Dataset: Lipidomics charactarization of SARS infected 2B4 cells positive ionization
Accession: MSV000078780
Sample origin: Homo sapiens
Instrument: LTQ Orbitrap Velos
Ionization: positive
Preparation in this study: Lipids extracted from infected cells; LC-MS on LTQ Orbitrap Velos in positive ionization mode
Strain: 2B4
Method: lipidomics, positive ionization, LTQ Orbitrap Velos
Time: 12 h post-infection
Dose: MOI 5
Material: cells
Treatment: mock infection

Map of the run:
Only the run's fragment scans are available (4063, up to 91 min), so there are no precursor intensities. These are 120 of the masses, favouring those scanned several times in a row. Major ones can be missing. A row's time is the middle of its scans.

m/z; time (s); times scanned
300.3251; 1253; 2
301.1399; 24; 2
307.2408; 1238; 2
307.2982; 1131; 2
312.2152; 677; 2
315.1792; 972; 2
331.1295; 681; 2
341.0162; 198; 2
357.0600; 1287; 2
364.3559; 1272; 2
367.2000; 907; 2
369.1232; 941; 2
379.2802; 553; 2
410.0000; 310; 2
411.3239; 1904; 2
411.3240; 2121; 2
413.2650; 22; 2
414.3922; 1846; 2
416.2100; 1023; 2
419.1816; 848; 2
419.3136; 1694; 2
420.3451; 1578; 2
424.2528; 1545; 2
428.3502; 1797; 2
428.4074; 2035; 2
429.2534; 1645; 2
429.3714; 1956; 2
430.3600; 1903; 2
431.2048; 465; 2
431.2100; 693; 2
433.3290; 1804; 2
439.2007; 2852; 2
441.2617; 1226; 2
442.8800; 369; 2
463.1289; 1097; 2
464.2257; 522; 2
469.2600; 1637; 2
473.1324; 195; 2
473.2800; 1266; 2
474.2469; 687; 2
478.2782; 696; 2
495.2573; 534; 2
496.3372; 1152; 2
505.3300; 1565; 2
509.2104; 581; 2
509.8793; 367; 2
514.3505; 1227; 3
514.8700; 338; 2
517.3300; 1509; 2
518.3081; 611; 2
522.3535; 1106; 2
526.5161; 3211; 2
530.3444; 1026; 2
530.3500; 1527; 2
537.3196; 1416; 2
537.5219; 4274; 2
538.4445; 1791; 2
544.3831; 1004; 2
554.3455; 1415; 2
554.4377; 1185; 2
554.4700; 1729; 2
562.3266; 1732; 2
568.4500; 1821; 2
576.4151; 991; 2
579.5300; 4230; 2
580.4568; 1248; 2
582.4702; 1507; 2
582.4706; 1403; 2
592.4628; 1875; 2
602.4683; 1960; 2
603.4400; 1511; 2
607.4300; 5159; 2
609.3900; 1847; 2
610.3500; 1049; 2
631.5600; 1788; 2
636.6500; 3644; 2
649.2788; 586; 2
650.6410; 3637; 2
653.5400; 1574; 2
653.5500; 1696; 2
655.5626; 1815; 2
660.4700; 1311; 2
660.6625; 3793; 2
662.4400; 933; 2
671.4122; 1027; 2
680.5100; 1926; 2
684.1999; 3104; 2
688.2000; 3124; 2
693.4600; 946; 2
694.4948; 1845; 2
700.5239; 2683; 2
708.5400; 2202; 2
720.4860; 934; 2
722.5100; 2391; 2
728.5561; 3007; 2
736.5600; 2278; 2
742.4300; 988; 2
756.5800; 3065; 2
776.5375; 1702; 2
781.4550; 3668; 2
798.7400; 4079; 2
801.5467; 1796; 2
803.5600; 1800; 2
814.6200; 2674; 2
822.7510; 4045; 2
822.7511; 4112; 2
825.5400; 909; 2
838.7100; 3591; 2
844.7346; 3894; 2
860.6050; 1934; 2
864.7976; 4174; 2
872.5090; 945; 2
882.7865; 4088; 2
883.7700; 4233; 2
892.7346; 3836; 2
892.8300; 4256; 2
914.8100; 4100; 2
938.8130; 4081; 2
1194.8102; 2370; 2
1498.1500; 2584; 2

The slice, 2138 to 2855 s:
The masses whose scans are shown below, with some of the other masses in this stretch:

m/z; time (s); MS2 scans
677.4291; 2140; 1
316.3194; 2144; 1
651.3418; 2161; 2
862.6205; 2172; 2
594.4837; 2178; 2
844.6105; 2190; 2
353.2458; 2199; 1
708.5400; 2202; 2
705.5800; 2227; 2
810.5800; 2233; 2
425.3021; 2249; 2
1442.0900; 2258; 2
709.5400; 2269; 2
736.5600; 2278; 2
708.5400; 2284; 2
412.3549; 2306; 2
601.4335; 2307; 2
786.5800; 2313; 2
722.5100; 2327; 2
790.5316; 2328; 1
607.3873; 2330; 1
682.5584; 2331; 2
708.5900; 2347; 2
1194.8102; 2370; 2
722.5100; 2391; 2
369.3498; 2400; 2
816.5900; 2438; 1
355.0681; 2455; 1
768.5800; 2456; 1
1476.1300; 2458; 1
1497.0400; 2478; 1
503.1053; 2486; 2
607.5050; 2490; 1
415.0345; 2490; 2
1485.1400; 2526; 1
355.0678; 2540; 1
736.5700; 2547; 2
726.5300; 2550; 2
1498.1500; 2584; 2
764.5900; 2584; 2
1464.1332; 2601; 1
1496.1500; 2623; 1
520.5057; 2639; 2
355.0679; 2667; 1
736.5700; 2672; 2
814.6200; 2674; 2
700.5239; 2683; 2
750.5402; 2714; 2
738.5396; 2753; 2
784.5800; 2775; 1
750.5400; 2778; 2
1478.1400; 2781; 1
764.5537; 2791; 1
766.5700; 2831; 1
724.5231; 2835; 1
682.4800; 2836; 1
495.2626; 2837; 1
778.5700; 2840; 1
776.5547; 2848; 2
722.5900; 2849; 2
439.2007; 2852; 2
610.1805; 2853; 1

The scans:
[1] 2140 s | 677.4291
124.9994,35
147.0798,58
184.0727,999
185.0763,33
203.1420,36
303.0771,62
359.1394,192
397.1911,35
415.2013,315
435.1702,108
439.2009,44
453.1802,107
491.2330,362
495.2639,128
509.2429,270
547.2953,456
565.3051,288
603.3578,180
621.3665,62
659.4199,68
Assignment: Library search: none. Formula candidates: C42H62O5P+, score 0.41.

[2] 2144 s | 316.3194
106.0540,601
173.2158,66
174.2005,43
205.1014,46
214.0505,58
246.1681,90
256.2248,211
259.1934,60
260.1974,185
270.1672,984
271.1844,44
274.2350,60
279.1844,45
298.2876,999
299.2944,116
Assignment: Ion formula probably C19H42NO2+.

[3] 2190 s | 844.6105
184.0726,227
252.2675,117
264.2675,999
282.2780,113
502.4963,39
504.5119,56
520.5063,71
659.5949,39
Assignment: Likely formula C46H87NO13 ([M+H-H2O]+, ion C46H86NO12+). Class: Sphingolipids.

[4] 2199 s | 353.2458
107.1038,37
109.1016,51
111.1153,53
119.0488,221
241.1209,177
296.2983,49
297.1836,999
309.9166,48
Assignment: Ion formula C24H33O2+; adduct and structure open.

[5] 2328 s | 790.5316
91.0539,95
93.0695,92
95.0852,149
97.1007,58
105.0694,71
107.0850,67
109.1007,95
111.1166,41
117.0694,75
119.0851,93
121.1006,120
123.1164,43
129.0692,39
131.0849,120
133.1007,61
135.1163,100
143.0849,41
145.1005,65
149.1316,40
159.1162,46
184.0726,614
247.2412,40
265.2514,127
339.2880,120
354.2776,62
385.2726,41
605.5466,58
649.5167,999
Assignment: Ion formula C45H77NO8P+; adduct and structure open. Class: Glycerophospholipids.

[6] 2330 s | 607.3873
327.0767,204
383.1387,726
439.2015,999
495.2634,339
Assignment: Likely formula C38H55O4P ([M+H]+, ion C38H56O4P+). Class: Organic phosphoric acids and derivatives.
Structure candidates for C38H55O4P [M+H]+, most likely first: 16% CC(C)(C)c1ccc(OP(=O)(Oc2ccc(C(C)(C)C)cc2C(C)(C)C)Oc2ccc(C(C)(C)C)cc2C(C)(C)C)cc1 (in silico) | 5% (2-tert-butylphenyl) bis(2,4-ditert-butylphenyl) phosphate, CC(C)(C)c1ccc(OP(=O)(Oc2ccccc2C(C)(C)C)Oc2ccc(C(C)(C)C)cc2C(C)(C)C)c(C(C)(C)C)c1 | 79% none of these

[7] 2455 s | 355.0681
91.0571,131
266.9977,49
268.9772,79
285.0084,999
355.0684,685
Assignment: Reads as siloxane background ion.

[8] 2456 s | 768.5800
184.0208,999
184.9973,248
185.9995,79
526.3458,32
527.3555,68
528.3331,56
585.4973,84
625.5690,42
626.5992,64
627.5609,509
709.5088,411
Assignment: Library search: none. No confident formula. Precursor loses C3H9N to 709.5088, C2H8NO4P to 627.5609.

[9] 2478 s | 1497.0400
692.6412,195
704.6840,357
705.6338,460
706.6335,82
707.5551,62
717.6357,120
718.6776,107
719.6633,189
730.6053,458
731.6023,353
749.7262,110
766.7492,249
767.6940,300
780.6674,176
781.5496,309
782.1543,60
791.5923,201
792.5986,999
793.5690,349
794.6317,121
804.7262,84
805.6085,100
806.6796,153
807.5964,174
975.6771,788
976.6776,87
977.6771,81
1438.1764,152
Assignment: Ion formula probably C83H152NO17P2+. This scan alone may not settle the call. Some main peaks are unassigned, so the spectrum may be mixed.

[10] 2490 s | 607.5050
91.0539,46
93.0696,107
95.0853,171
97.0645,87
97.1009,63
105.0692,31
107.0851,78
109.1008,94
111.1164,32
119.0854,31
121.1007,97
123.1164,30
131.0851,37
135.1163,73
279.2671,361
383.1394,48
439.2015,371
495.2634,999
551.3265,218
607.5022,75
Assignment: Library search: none. No confident formula. Low-mass fragments fit 121.1007 C9H13+, 109.1008 C8H13+, 97.0645 C6H9O+, 95.0853 C7H11+, 93.0696 C7H9+.

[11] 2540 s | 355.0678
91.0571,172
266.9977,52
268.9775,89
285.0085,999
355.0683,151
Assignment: Reads as siloxane background ion.

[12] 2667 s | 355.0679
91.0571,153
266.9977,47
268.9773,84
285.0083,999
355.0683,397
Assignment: Reads as siloxane background ion.

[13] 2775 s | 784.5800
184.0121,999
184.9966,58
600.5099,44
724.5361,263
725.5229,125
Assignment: Ion formula probably C44H83NO8P+. This scan alone may not settle the call.

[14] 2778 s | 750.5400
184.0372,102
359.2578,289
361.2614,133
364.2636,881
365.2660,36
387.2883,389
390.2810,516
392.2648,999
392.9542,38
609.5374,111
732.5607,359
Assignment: Ion formula C43H77NO7P+; adduct and structure open.

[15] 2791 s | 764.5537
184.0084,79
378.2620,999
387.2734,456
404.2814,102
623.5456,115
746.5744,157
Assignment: Ion formula probably C44H79NO7P+. This scan alone may not settle the call.

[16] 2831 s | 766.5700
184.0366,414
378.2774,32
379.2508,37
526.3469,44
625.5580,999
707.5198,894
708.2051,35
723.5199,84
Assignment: Ion formula probably C44H81NO7P+. This scan alone may not settle the call.

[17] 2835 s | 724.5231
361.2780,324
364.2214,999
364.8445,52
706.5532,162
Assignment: Ion formula probably C41H75NO7P+. This scan alone may not settle the call.

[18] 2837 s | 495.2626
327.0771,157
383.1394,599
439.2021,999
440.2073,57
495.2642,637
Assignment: Likely formula C30H39O4P ([M+H]+, ion C30H40O4P+). Class: Organic phosphoric acids and derivatives.
Structure candidates for C30H39O4P [M+H]+, most likely first: 50% tris(4-tert-butylphenyl) phosphate, CC(C)(C)c1ccc(OP(=O)(Oc2ccc(C(C)(C)C)cc2)Oc2ccc(C(C)(C)C)cc2)cc1 | 9% Tris(tert-butylphenyl) phosphate, CC(C)(C)c1ccccc1OP(=O)(Oc1ccccc1C(C)(C)C)Oc1ccccc1C(C)(C)C | 6% tris[4-(2-methylpropyl)phenyl] phosphate, CC(C)Cc1ccc(OP(=O)(Oc2ccc(CC(C)C)cc2)Oc2ccc(CC(C)C)cc2)cc1 | 35% none of these

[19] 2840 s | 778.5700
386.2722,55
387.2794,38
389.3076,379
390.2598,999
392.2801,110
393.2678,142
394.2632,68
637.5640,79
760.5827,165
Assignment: Ion formula probably C45H81NO7P+.

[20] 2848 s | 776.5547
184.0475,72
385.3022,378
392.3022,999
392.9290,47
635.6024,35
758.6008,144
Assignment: Ion formula probably C45H79NO7P+. This scan alone may not settle the call.

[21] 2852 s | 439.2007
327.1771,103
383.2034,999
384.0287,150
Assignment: Ion formula probably C26H32O4P+. This scan alone may not settle the call. Some main peaks are unassigned, so the spectrum may be mixed.

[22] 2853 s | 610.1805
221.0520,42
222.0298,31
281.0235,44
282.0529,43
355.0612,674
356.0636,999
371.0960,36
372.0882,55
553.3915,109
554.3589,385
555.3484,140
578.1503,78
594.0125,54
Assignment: Reads as siloxane background ion. This scan alone may not settle the call.

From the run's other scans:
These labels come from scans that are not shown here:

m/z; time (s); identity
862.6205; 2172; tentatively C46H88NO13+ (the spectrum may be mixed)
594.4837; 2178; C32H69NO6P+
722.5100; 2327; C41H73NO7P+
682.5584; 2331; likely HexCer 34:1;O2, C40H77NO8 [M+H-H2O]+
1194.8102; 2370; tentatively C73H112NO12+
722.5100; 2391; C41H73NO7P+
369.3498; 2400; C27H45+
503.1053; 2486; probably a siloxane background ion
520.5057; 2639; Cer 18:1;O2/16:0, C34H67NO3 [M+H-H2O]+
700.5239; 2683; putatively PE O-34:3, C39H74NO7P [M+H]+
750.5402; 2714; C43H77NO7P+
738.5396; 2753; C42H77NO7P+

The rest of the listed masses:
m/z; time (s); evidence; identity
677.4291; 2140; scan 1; unknown
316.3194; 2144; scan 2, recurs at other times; tentatively C19H42NO2+ (perhaps background, or a peak's tail)
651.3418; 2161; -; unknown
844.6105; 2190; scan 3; probably C46H87NO13 [M+H-H2O]+
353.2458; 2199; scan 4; C24H33O2+
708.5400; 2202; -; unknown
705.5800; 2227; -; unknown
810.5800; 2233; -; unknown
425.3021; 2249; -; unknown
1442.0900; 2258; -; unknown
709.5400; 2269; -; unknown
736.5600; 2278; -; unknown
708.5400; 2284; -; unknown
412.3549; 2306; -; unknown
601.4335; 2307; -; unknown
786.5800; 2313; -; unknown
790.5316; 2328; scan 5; C45H77NO8P+
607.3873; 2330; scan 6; probably C38H55O4P [M+H]+
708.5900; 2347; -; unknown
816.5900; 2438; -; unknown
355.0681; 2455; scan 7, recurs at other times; probably a siloxane background ion (perhaps background, or a peak's tail)
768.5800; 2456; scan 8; unknown
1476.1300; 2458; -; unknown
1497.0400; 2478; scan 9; tentatively C83H152NO17P2+ (the spectrum may be mixed)
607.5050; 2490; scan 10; unknown
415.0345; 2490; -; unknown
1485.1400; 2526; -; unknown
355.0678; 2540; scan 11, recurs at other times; probably a siloxane background ion (perhaps background, or a peak's tail)
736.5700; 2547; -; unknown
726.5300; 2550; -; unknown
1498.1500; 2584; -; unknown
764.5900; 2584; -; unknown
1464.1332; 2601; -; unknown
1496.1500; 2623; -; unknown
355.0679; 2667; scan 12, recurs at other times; probably a siloxane background ion (perhaps background, or a peak's tail)
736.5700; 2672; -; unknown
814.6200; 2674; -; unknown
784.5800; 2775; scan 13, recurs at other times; tentatively C44H83NO8P+ (perhaps background, or a peak's tail)
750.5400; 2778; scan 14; probably C43H77NO7P+
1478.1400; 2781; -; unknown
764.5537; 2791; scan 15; tentatively C44H79NO7P+
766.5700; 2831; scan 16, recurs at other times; tentatively C44H81NO7P+ (perhaps background, or a peak's tail)
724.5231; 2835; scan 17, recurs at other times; tentatively C41H75NO7P+ (perhaps background, or a peak's tail)
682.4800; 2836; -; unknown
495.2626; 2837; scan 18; probably C30H39O4P [M+H]+
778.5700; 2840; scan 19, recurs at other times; tentatively C45H81NO7P+ (perhaps background, or a peak's tail)
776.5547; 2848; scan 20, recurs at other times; tentatively C45H79NO7P+ (perhaps background, or a peak's tail)
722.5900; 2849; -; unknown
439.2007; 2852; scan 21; tentatively C26H32O4P+ (the spectrum may be mixed)
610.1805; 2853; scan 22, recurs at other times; probably a siloxane background ion (perhaps background, or a peak's tail)